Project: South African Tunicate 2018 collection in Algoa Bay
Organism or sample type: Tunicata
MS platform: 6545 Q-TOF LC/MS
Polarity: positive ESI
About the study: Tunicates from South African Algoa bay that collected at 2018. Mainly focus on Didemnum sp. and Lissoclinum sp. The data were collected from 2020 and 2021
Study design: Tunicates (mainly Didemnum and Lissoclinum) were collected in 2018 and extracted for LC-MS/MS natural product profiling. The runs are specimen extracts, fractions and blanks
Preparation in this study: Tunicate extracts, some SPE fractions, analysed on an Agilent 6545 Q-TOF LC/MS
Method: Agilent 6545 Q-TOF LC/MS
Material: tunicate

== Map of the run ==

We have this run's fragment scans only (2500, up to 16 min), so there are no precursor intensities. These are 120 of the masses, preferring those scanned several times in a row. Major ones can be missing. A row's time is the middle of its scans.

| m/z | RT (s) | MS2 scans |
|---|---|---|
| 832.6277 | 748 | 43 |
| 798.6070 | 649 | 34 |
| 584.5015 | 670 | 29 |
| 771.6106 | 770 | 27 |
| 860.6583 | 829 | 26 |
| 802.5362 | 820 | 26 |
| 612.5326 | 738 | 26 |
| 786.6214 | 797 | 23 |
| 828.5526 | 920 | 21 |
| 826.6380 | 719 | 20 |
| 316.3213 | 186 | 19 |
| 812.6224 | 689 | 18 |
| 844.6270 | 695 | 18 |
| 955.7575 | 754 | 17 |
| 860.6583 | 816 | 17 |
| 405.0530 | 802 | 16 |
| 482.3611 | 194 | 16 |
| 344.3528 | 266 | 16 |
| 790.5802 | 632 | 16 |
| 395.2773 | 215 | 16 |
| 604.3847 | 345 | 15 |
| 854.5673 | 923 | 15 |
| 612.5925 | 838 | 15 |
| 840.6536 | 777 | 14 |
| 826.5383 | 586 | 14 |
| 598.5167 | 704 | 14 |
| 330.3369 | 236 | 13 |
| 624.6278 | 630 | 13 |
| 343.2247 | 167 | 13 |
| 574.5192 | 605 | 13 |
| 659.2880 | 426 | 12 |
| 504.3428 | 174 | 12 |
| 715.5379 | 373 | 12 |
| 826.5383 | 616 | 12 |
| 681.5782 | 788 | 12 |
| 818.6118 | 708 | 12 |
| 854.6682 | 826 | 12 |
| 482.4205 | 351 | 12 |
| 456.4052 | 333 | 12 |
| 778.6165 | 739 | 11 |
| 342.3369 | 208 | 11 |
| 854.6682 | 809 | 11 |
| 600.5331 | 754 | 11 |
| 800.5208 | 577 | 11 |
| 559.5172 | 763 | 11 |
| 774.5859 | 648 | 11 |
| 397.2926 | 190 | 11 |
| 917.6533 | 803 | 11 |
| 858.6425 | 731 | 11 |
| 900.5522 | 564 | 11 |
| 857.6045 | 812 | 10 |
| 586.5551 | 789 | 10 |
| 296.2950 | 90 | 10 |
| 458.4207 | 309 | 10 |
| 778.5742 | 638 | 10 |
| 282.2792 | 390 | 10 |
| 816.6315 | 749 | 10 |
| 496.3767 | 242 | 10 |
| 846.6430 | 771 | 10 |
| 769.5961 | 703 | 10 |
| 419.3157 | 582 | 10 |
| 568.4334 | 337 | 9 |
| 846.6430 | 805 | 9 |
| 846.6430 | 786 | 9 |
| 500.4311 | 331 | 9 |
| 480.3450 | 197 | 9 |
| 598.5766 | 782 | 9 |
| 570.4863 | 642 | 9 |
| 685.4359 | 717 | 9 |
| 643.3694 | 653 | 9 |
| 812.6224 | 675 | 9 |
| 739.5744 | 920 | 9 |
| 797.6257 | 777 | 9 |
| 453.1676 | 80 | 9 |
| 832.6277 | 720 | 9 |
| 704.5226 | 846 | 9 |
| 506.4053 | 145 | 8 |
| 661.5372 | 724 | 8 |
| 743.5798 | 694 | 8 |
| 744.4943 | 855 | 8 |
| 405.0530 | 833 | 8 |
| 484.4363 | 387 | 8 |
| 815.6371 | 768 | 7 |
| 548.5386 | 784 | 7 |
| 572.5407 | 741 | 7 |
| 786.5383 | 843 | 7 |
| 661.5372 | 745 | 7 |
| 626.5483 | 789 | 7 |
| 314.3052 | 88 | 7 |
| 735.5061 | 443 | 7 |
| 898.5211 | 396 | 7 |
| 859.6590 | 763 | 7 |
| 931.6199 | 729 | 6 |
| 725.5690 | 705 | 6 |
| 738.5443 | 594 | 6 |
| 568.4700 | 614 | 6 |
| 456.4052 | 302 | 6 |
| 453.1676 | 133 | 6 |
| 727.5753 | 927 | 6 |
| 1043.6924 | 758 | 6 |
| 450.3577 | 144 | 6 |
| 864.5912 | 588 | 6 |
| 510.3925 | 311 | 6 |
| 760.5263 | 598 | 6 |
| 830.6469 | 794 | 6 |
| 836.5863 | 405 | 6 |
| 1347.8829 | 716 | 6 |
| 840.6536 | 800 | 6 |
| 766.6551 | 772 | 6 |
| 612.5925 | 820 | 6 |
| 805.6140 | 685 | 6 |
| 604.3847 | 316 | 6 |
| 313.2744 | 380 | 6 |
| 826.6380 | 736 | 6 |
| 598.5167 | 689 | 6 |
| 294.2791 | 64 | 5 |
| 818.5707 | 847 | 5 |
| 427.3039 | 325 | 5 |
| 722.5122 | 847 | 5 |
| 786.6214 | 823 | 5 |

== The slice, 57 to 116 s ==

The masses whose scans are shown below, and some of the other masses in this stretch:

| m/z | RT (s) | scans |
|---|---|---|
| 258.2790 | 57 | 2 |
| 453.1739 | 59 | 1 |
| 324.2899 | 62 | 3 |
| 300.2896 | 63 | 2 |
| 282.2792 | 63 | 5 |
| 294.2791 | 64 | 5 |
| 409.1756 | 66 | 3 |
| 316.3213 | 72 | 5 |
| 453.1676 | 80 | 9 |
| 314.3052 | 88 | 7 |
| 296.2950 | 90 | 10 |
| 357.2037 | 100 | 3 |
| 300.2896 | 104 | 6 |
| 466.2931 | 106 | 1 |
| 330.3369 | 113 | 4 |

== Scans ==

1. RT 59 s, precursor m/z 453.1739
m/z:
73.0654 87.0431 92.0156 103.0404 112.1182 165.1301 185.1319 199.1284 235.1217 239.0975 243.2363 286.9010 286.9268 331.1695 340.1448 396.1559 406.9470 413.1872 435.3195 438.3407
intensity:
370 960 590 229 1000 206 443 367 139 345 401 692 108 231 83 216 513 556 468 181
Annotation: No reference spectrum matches. Formula: undetermined. Low-mass fragments fit 87.0431 C4H7O2+, 73.0654 C4H9O+.

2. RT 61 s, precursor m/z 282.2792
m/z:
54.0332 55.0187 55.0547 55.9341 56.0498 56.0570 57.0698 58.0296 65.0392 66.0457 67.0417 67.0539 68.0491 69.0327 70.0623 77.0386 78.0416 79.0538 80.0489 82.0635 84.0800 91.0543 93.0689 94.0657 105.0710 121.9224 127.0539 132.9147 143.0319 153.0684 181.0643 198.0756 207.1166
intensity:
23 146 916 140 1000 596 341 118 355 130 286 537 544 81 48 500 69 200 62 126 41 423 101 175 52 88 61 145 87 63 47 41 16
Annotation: C18H36NO+; most likely C18H35NO as [M+H]+. No structure assigned. Confidence 0.97.
Assigned peaks: 94.0657 C6H8N+; 93.0689 C7H9+; 91.0543 C7H7+; 84.0800 C5H10N+; 80.0489 C5H6N+; 79.0538 C6H7+; 77.0386 C6H5+; 69.0327 C4H5O+; 68.0491 C4H6N+; 67.0539 C5H7+; 65.0392 C5H5+; 58.0296 C2H4NO+; 57.0698 C4H9+; 56.0498 C3H6N+; 55.0547 C4H7+; 55.0187 C3H3O+

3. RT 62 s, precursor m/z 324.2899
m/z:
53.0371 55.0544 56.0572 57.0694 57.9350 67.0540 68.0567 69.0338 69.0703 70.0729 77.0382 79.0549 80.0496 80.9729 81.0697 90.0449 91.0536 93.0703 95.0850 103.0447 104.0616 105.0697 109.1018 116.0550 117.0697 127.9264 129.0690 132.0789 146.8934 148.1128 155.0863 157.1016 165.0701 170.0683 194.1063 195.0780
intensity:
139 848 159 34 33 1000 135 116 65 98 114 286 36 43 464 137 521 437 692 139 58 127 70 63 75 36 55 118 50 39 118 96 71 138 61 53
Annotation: Composition C20H38NO2+; not identified further. Confidence 1.00.
Assigned peaks: 157.1016 C12H13+; 129.0690 C10H9+; 117.0697 C9H9+; 109.1018 C8H13+; 105.0697 C8H9+; 95.0850 C7H11+; 93.0703 C7H9+; 91.0536 C7H7+; 81.0697 C6H9+; 79.0549 C6H7+; 77.0382 C6H5+; 69.0703 C5H9+; 69.0338 C4H5O+; 67.0540 C5H7+; 55.0544 C4H7+

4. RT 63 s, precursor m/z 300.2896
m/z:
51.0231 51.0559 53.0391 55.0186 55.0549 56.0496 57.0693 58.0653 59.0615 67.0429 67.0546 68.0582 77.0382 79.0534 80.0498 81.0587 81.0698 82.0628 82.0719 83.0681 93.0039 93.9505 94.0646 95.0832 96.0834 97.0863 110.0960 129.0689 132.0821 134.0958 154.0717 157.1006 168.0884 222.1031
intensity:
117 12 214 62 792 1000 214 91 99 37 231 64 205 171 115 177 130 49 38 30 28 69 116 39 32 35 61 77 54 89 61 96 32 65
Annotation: [M+H]+ of C18H37NO2. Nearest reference: SPB 18:1;O2; the fit is partial. Compound class: sphingoid base.
Assigned peaks: 94.0646 C6H8N+; 81.0698 C6H9+; 80.0498 C5H6N+; 79.0534 C6H7+; 77.0382 C6H5+; 67.0546 C5H7+; 57.0693 C4H9+; 56.0496 C3H6N+; 55.0549 C4H7+; 55.0186 C3H3O+; 53.0391 C4H5+; 51.0231 C4H3+

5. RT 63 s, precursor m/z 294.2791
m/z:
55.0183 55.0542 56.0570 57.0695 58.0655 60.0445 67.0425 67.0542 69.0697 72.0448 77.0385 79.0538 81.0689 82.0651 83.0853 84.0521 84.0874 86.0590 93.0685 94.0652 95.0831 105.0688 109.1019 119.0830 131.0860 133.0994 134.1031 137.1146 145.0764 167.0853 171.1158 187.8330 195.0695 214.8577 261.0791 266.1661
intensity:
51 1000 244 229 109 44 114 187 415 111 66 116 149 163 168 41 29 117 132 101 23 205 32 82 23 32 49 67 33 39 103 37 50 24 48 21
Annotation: Composition C19H36NO+; not identified further. Confidence 0.92.
Assigned peaks: 94.0652 C6H8N+; 86.0590 C4H8NO+; 83.0853 C6H11+; 82.0651 C5H8N+; 81.0689 C6H9+; 79.0538 C6H7+; 77.0385 C6H5+; 72.0448 C3H6NO+; 69.0697 C5H9+; 67.0542 C5H7+; 60.0445 C2H6NO+; 58.0655 C3H8N+; 57.0695 C4H9+; 55.0542 C4H7+; 55.0183 C3H3O+

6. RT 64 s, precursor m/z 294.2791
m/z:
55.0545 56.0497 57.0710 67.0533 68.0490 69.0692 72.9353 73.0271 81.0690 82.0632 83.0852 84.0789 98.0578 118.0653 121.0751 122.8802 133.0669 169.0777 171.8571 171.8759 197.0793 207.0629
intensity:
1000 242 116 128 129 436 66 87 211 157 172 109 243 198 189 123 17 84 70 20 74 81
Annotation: Composition C19H36NO+; not identified further. Confidence 0.94.
Assigned peaks: 83.0852 C6H11+; 81.0690 C6H9+; 69.0692 C5H9+; 68.0490 C4H6N+; 67.0533 C5H7+; 56.0497 C3H6N+; 55.0545 C4H7+

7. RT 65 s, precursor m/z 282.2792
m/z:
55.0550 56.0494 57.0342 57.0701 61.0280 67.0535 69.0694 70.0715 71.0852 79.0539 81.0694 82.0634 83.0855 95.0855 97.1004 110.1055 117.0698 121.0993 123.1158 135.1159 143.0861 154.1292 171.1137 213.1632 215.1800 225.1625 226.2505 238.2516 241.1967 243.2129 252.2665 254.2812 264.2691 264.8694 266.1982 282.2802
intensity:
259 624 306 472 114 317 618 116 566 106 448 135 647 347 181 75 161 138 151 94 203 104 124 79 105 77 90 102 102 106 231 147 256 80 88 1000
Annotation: Composition C18H36NO+; not identified further. Confidence 1.00.
Assigned peaks: 282.2802 precursor; 264.2691 C18H34N+ loss of H2O; 238.2516 C16H32N+ loss of C2H4O; 135.1159 C10H15+; 123.1158 C9H15+; 97.1004 C7H13+; 95.0855 C7H11+; 83.0855 C6H11+; 81.0694 C6H9+; 79.0539 C6H7+; 71.0852 C5H11+; 69.0694 C5H9+; 67.0535 C5H7+; 57.0701 C4H9+; 57.0342 C3H5O+; 56.0494 C3H6N+; 55.0550 C4H7+

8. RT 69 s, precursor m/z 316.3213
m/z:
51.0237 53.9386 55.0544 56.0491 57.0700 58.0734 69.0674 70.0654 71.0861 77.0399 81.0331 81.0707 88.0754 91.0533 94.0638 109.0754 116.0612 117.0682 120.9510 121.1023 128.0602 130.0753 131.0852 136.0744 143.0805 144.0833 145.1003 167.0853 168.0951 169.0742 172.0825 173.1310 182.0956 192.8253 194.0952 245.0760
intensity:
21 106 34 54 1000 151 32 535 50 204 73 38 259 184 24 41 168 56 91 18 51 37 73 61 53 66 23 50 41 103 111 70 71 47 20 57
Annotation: Composition C19H42NO2+; not identified further. Confidence 0.98. Class: Fatty Acyls.
Assigned peaks: 71.0861 C5H11+; 57.0700 C4H9+

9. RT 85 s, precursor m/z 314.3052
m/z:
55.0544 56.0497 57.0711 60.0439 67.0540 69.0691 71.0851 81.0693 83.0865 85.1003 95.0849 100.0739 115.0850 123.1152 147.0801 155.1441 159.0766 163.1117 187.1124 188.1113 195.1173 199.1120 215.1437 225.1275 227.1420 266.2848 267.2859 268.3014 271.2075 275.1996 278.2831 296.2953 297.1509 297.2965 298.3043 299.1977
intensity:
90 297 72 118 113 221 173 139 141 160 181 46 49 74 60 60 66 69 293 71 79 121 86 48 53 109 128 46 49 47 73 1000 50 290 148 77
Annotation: C19H40NO2+; most likely C19H39NO2 as [M+H]+. No structure assigned. Confidence 0.93.
Assigned peaks: 296.2953 C19H38NO+ loss of H2O; 278.2831 C19H36N+ loss of 2 H2O; 266.2848 C18H36N+ loss of CH4O2; 95.0849 C7H11+; 85.1003 C6H13+; 81.0693 C6H9+; 71.0851 C5H11+; 69.0691 C5H9+; 67.0540 C5H7+; 60.0439 C2H6NO+; 56.0497 C3H6N+; 55.0544 C4H7+

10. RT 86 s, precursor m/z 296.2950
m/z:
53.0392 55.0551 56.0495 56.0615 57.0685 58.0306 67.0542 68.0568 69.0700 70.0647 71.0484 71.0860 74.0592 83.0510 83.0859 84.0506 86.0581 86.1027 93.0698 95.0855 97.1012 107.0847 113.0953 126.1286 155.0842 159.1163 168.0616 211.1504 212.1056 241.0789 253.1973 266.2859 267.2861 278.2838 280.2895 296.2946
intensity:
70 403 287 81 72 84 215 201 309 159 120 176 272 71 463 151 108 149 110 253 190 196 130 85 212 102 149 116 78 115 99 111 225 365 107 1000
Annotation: Composition C19H38NO+; not identified further. Confidence 0.97.
Assigned peaks: 296.2946 precursor; 278.2838 C19H36N+ loss of H2O; 126.1286 C8H16N+; 113.0953 C7H13O+; 107.0847 C8H11+; 97.1012 C7H13+; 95.0855 C7H11+; 93.0698 C7H9+; 83.0859 C6H11+; 74.0592 C3H8NO+; 71.0860 C5H11+; 71.0484 C4H7O+; 70.0647 C4H8N+; 69.0700 C5H9+; 67.0542 C5H7+; 56.0495 C3H6N+; 55.0551 C4H7+; 53.0392 C4H5+

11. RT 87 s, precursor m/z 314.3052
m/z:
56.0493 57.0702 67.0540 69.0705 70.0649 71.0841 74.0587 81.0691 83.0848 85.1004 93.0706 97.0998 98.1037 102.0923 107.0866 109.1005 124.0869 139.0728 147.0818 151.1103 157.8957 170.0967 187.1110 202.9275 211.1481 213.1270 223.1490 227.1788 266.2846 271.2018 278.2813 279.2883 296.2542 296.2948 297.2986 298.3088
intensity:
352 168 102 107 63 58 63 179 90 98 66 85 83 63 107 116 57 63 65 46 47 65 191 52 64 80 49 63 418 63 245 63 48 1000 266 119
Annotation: C19H40NO2+; most likely C19H39NO2 as [M+H]+. No structure assigned. Confidence 0.93.
Assigned peaks: 296.2948 C19H38NO+ loss of H2O; 266.2846 C18H36N+ loss of CH4O2; 109.1005 C8H13+; 93.0706 C7H9+; 85.1004 C6H13+; 83.0848 C6H11+; 81.0691 C6H9+; 70.0649 C4H8N+; 69.0705 C5H9+; 67.0540 C5H7+; 57.0702 C4H9+; 56.0493 C3H6N+

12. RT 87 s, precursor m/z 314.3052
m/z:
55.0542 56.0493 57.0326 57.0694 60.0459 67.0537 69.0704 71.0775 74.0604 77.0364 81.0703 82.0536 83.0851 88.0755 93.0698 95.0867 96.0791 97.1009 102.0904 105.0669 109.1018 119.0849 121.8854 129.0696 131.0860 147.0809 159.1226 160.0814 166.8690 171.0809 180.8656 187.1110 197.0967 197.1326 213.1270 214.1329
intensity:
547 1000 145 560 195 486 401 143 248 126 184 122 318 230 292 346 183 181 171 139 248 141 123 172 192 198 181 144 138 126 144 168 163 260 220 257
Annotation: Composition C19H40NO2+; not identified further. Confidence 0.99.
Assigned peaks: 119.0849 C9H11+; 109.1018 C8H13+; 97.1009 C7H13+; 93.0698 C7H9+; 83.0851 C6H11+; 81.0703 C6H9+; 69.0704 C5H9+; 67.0537 C5H7+; 57.0694 C4H9+; 57.0326 C3H5O+; 55.0542 C4H7+

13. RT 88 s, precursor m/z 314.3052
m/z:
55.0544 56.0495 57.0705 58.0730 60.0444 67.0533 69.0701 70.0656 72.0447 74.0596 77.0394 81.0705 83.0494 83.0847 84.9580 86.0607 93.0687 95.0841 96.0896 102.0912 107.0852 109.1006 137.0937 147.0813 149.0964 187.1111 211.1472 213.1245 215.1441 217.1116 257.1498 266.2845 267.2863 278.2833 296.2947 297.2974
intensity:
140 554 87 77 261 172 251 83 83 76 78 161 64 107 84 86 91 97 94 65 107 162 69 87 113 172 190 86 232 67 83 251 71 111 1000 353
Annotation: Composition C19H40NO2+; not identified further. Confidence 0.99.
Assigned peaks: 296.2947 C19H38NO+ loss of H2O; 278.2833 C19H36N+ loss of 2 H2O; 266.2845 C18H36N+ loss of CH4O2; 109.1006 C8H13+; 107.0852 C8H11+; 102.0912 C5H12NO+; 86.0607 C4H8NO+; 83.0847 C6H11+; 83.0494 C5H7O+; 81.0705 C6H9+; 77.0394 C6H5+; 74.0596 C3H8NO+; 72.0447 C3H6NO+; 70.0656 C4H8N+; 69.0701 C5H9+; 67.0533 C5H7+; 60.0444 C2H6NO+; 57.0705 C4H9+; 56.0495 C3H6N+; 55.0544 C4H7+

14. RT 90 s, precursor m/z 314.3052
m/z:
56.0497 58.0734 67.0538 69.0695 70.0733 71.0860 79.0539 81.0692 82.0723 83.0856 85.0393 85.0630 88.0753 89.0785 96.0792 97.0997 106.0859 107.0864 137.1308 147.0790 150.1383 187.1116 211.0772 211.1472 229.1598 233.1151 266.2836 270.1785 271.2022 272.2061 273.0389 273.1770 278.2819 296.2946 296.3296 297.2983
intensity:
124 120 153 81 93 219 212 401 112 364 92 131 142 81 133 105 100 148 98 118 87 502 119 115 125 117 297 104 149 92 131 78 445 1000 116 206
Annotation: Composition C19H40NO2+; not identified further. Confidence 0.99.
Assigned peaks: 296.2946 C19H38NO+ loss of H2O; 266.2836 C18H36N+ loss of CH4O2; 107.0864 C8H11+; 106.0859 C4H12NO2+; 88.0753 C4H10NO+; 83.0856 C6H11+; 81.0692 C6H9+; 79.0539 C6H7+; 71.0860 C5H11+; 69.0695 C5H9+; 67.0538 C5H7+; 56.0497 C3H6N+

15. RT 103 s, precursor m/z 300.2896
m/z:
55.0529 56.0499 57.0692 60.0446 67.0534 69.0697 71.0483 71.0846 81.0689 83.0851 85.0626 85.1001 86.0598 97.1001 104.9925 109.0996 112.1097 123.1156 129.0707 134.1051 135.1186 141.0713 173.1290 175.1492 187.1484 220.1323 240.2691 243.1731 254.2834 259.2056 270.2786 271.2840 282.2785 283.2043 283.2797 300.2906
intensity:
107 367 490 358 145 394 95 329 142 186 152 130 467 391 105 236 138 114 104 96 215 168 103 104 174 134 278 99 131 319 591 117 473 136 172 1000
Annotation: Composition C18H38NO2+; not identified further. Confidence 1.00.
Assigned peaks: 300.2906 precursor; 282.2785 C18H36NO+ loss of H2O; 270.2786 C17H36NO+ loss of CH2O; 254.2834 C17H36N+ loss of CH2O2; 240.2691 C16H34N+ loss of C2H4O2; 86.0598 C4H8NO+; 83.0851 C6H11+; 81.0689 C6H9+; 71.0846 C5H11+; 71.0483 C4H7O+; 69.0697 C5H9+; 67.0534 C5H7+; 60.0446 C2H6NO+; 57.0692 C4H9+; 56.0499 C3H6N+

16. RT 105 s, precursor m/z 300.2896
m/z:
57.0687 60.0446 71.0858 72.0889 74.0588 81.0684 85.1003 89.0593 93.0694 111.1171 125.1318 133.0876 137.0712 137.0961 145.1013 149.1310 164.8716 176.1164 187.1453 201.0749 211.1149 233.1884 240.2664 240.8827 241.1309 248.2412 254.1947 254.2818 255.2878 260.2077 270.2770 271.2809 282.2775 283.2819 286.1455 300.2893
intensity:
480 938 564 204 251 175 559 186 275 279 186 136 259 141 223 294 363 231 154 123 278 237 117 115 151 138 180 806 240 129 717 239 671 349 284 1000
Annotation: Composition C18H38NO2+; not identified further.

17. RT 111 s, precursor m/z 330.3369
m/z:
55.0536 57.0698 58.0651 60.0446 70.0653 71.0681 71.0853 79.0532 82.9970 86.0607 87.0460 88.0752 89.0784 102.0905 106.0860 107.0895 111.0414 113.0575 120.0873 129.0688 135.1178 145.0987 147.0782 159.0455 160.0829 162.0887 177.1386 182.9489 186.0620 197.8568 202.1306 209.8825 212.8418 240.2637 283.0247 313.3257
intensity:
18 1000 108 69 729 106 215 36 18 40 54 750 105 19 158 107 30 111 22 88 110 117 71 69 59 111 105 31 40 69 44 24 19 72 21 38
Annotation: Composition C20H44NO2+; not identified further. Confidence 0.97.
Assigned peaks: 71.0853 C5H11+; 57.0698 C4H9+

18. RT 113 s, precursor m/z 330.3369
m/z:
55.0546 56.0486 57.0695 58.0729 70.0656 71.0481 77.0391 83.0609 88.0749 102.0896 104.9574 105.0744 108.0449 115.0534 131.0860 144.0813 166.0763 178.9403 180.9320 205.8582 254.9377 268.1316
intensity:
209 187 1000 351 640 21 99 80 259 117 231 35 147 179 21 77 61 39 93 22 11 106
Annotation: Composition C20H44NO2+; not identified further. Confidence 0.97.
Assigned peaks: 57.0695 C4H9+; 55.0546 C4H7+

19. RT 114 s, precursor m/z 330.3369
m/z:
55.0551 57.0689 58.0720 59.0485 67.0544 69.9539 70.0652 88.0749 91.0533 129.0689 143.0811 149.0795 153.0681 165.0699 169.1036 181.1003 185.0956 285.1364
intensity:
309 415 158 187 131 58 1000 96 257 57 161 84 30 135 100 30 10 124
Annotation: Composition C20H44NO2+; not identified further. Confidence 0.99. Class: Fatty Acyls.
Assigned peaks: 67.0544 C5H7+; 59.0485 C3H7O+; 57.0689 C4H9+; 55.0551 C4H7+

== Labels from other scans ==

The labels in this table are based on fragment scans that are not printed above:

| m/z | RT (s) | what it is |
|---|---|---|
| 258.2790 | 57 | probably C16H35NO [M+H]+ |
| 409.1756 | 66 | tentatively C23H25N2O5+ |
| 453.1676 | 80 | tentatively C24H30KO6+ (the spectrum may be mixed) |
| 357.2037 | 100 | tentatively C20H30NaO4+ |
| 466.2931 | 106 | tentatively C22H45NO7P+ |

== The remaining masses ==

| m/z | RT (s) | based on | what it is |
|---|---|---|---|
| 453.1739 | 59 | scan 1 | unknown |
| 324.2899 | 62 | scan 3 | C20H38NO2+ |
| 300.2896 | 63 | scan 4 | tentatively SPB 18:1;O2 or an isomer, C18H37NO2 [M+H]+ |
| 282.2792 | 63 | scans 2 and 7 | probably C18H35NO [M+H]+ |
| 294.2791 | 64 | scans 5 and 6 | C19H36NO+ |
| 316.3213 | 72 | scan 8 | C19H42NO2+ |
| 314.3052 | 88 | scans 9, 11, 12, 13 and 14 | probably C19H39NO2 [M+H]+ |
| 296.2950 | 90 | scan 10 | C19H38NO+ |
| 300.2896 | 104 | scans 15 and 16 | C18H38NO2+ |
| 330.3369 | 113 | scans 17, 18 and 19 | C20H44NO2+ |